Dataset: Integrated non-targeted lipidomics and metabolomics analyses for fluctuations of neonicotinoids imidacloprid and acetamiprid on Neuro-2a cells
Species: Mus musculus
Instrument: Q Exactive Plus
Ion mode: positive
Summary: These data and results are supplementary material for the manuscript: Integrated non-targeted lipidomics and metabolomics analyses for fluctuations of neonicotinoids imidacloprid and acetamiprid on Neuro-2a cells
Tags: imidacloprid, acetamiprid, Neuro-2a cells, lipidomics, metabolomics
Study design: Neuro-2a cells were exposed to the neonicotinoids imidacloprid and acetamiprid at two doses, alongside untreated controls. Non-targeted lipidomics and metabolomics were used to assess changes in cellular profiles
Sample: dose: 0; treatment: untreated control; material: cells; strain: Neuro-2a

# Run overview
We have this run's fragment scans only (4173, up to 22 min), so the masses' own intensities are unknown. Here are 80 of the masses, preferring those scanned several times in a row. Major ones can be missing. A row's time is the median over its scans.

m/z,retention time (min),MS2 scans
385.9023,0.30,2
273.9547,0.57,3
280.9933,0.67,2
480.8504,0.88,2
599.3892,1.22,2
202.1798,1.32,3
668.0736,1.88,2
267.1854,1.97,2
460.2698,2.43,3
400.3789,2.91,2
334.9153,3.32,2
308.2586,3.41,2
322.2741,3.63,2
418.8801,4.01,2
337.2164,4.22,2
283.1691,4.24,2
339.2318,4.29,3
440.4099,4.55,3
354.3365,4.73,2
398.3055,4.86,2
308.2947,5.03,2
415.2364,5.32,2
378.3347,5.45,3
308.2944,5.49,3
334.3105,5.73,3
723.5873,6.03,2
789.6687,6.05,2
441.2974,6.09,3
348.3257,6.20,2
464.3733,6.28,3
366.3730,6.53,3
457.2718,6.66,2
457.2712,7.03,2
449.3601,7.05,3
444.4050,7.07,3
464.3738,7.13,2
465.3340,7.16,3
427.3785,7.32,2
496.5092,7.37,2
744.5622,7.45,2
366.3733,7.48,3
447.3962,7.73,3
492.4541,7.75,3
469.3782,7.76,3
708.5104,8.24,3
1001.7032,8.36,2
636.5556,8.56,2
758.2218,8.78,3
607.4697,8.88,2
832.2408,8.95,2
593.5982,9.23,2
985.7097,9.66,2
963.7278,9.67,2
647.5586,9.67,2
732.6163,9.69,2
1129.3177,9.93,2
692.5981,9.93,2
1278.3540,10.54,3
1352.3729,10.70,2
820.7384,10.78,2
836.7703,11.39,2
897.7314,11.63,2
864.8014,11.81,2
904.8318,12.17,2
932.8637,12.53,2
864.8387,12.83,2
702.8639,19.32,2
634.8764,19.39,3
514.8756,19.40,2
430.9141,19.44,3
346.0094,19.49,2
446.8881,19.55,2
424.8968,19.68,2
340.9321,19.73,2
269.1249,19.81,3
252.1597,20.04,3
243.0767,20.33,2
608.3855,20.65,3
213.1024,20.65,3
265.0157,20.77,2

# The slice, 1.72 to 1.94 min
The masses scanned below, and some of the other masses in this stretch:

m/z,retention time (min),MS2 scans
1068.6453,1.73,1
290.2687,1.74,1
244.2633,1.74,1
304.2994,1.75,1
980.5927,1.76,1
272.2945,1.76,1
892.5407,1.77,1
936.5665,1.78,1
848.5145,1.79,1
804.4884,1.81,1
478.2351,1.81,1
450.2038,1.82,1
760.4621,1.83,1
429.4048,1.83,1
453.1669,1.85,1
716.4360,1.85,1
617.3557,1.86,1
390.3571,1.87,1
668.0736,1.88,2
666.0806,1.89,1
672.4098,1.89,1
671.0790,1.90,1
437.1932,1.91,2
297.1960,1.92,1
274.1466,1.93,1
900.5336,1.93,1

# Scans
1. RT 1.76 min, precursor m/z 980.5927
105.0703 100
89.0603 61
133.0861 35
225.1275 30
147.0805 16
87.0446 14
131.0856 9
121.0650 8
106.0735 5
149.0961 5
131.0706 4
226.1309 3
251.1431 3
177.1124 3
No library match. Formula: undetermined. By mass alone: 149.0961 C10H13O+, 133.0861 C6H13O3+, 131.0856 C10H11+, 121.0650 C8H9O+, 105.0703 C8H9+, 89.0603 C4H9O2+, 87.0446 C4H7O2+. Possible markers: 133.0861 (polyethylene glycol unit), 89.0603 (polyethylene glycol unit).

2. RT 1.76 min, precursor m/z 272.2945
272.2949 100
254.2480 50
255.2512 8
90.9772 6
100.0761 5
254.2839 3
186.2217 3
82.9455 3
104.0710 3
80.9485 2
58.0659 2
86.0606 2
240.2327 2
Best ion formula, uncertain: C17H38NO+. The call may need more than this one scan.

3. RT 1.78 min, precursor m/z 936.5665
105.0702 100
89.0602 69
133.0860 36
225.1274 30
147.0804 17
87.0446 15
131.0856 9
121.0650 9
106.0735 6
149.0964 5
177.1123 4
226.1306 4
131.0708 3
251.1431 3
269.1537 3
Best ion formula, uncertain: C50H82NO15+.
Peak formulas, by exact mass: 225.1274: C16H17O+; 177.1123: C8H17O4+; 149.0964: C10H13O+; 147.0804: C10H11O+; 133.0860: C6H13O3+; 131.0856: C10H11+; 121.0650: C8H9O+; 105.0702: C8H9+; 89.0602: C4H9O2+; 87.0446: C4H7O2+

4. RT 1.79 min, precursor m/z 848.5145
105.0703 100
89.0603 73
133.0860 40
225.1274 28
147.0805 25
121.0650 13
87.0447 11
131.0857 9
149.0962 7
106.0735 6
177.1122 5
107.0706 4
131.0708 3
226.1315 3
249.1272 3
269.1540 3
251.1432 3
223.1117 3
Best ion formula, uncertain: C46H74NO13+.
Peak formulas, by exact mass: 225.1274: C16H17O+; 149.0962: C10H13O+; 147.0805: C10H11O+; 131.0857: C10H11+; 121.0650: C8H9O+; 105.0703: C8H9+; 87.0447: C4H7O2+

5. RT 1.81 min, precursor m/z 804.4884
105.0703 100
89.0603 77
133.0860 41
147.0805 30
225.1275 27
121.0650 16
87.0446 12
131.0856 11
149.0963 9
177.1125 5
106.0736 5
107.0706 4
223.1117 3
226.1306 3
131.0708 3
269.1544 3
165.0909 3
C44H70NO12+; most likely C44H66O12 as [M+NH4]+. No structure assigned.
Peak formulas, by exact mass: 225.1275: C16H17O+; 149.0963: C10H13O+; 147.0805: C10H11O+; 131.0856: C10H11+; 121.0650: C8H9O+; 105.0703: C8H9+; 87.0446: C4H7O2+

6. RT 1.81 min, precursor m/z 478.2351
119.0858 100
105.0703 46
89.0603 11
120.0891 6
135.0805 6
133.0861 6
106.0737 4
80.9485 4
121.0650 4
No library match. Formula candidates: C24H33FN3O6+ 0.83. The first would be C24H32FN3O6 as [M+H]+. If C24H33FN3O6+: assigned ions: 135.0805 C9H11O+, 119.0858 C9H11+, 105.0703 C8H9+.

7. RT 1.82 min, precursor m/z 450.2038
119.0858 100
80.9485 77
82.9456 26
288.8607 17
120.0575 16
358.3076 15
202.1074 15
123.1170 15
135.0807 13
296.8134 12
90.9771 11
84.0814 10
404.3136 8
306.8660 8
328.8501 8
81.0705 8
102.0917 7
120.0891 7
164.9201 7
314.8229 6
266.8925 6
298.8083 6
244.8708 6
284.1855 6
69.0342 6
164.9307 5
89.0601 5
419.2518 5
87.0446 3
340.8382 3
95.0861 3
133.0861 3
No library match. Formula: undetermined. By mass alone: 135.0807 C9H11O+, 119.0858 C9H11+, 102.0917 C5H12NO+, 89.0601 C4H9O2+, 84.0814 C5H10N+, 81.0705 C6H9+, 69.0342 C4H5O+.

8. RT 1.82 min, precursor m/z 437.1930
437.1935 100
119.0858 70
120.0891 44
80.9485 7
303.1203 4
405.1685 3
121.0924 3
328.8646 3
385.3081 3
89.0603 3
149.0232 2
Tentatively Dimethyldibenzylidene sorbitol, Cc1ccc(C2OC3COC(c4ccc(C)c(C)c4)OC3C(C(O)CO)O2)cc1C or a related isomer (C24H30O6, [M+Na]+).
Chance of each structure for C24H30O6 [M+Na]+: Dimethyldibenzylidene sorbitol, Cc1ccc(C2OC3COC(c4ccc(C)c(C)c4)OC3C(C(O)CO)O2)cc1C (25%); CCc1ccc(C2OC3COC(c4ccc(CC)cc4)OC3C(C(O)CO)O2)cc1 (4%); not listed (71%)
Peak formulas, by exact mass: 437.1935: C24H30NaO6+ (precursor); 405.1685: C23H26NaO5+; 303.1203: C15H20NaO5+; 119.0858: C9H11+

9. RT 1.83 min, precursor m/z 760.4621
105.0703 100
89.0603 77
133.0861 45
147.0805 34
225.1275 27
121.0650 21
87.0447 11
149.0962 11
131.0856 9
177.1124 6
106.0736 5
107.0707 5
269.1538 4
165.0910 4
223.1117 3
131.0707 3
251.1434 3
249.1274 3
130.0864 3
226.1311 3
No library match. Formula: undetermined. By mass alone: 149.0962 C10H13O+, 133.0861 C6H13O3+, 131.0856 C10H11+, 121.0650 C8H9O+, 105.0703 C8H9+, 89.0603 C4H9O2+, 87.0447 C4H7O2+. Possible markers: 133.0861 (polyethylene glycol unit), 89.0603 (polyethylene glycol unit).

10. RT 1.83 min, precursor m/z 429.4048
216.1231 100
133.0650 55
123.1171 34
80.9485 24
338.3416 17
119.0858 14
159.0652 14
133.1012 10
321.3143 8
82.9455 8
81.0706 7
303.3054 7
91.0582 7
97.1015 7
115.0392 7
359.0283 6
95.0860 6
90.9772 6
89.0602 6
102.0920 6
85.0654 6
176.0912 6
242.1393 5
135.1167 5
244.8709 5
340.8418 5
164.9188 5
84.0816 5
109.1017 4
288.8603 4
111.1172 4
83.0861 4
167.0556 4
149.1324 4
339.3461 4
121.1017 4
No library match. Formula: undetermined. Neutral losses: C3H9NO2 to 338.3416. By mass alone: 133.1012 C10H13+, 119.0858 C9H11+, 115.0392 C5H7O3+, 102.0920 C5H12NO+, 97.1015 C7H13+, 95.0860 C7H11+, 89.0602 C4H9O2+, 85.0654 C5H9O+, 81.0706 C6H9+.

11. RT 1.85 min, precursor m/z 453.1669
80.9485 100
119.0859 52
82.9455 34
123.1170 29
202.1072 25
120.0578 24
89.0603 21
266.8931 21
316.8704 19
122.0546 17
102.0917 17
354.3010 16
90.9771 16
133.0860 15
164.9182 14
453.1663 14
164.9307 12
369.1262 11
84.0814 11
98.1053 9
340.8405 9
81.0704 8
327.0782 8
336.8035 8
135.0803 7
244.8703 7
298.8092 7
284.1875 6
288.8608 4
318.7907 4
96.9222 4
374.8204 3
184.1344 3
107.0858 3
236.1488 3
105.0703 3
Appears at about the same time as scan 8, and together they fit one molecule, C24H30O6, as [M+Na]+ there and [M+K]+ here. Without that clue: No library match. Formula: undetermined. By mass alone: 133.0860 C6H13O3+, 119.0859 C9H11+, 102.0917 C5H12NO+, 89.0603 C4H9O2+, 84.0814 C5H10N+, 81.0704 C6H9+. Possible markers: 133.0860 (polyethylene glycol unit), 89.0603 (polyethylene glycol unit).

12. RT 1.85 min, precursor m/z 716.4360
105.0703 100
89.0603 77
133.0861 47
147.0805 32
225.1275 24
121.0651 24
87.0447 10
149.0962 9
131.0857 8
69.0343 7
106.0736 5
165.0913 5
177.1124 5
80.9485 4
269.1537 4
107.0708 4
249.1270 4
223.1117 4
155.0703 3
Best ion formula, uncertain: C40H62NO10+.
Peak formulas, by exact mass: 269.1537: C18H21O2+; 225.1275: C16H17O+; 165.0913: C10H13O2+; 149.0962: C10H13O+; 147.0805: C10H11O+; 131.0857: C10H11+; 121.0651: C8H9O+; 105.0703: C8H9+; 87.0447: C4H7O2+; 69.0343: C4H5O+

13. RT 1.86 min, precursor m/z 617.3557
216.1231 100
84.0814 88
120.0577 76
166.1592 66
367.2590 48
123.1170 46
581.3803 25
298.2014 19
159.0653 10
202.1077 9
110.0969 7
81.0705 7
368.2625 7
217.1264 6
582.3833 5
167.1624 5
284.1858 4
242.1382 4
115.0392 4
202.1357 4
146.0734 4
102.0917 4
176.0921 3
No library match. Formula: undetermined. Neutral losses: HCl to 581.3803. By mass alone: 166.1592 C11H20N+, 110.0969 C7H12N+, 84.0814 C5H10N+, 81.0705 C6H9+. Possible markers: 84.0814 (lysine or pipecolate immonium).

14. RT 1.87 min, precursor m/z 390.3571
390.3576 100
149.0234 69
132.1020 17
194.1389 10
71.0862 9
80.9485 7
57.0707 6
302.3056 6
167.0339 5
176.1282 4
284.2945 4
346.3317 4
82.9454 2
C22H48NO4+; most likely C22H48NO4 as [M]+. No structure assigned.

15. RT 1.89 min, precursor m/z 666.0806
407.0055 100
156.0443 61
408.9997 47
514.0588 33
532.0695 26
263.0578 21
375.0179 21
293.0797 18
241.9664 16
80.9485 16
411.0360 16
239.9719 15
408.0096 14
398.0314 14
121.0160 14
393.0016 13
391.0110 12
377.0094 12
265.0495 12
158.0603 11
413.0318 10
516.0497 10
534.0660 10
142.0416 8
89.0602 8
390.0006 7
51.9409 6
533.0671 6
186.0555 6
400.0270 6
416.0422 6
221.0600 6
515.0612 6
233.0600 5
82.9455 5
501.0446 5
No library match. Formula: undetermined. By mass alone: 89.0602 C4H9O2+.

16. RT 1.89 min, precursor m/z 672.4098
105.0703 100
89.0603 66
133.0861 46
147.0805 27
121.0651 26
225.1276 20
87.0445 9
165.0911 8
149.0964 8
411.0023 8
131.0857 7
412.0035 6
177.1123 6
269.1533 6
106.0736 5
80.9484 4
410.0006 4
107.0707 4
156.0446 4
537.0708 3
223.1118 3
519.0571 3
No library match. Formula candidates: C38H58NO9+ 0.54. The first would be C38H57NO9 as [M+H]+. If C38H58NO9+: fragment formulas: 225.1276 C16H17O+, 165.0911 C10H13O2+, 149.0964 C10H13O+, 147.0805 C10H11O+, 131.0857 C10H11+, 121.0651 C8H9O+, 105.0703 C8H9+, 87.0445 C4H7O2+.

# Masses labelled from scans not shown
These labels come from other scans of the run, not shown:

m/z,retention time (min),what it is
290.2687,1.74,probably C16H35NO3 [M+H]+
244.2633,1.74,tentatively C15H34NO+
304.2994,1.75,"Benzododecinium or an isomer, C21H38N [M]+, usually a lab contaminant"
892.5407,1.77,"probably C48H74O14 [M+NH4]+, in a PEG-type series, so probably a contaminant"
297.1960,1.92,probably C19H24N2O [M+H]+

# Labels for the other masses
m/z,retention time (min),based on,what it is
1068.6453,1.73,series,"probably a PEG-type polymer or detergent, in a series with steps of C2H4O"
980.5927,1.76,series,"probably a PEG-type polymer or detergent, in a series with steps of C2H4O"
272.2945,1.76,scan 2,tentatively C17H38NO+
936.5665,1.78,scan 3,"tentatively C50H82NO15+, in a PEG-type series, so probably a contaminant"
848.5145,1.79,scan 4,"tentatively C46H74NO13+, in a PEG-type series, so probably a contaminant"
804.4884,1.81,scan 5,"probably C44H66O12 [M+NH4]+, in a PEG-type series, so probably a contaminant"
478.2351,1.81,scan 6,not assigned
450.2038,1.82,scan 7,not assigned
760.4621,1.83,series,"probably a PEG-type polymer or detergent, in a series with steps of C2H4O"
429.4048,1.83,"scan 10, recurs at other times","not assigned (perhaps background, or a peak's tail)"
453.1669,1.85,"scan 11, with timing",probably [M+K]+ of the molecule that gives 437.1932 (tentatively Dimethyldibenzylidene sorbitol or an isomer)
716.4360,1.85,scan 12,"tentatively C40H62NO10+, in a PEG-type series, so probably a contaminant"
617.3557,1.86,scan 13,not assigned
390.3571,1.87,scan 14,probably C22H48NO4 [M]+
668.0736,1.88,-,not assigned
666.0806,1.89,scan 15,not assigned
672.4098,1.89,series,"probably a PEG-type polymer or detergent, in a series with steps of C2H4O"
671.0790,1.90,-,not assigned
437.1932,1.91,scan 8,"tentatively Dimethyldibenzylidene sorbitol or an isomer, C24H30O6 [M+Na]+"
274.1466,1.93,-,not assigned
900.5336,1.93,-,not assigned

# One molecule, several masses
- At 1.91 min, 2 masses probably come from one molecule, tentatively Dimethyldibenzylidene sorbitol or an isomer (C24H30O6): 437.1932 [M+Na]+ and 453.1669 [M+K]+.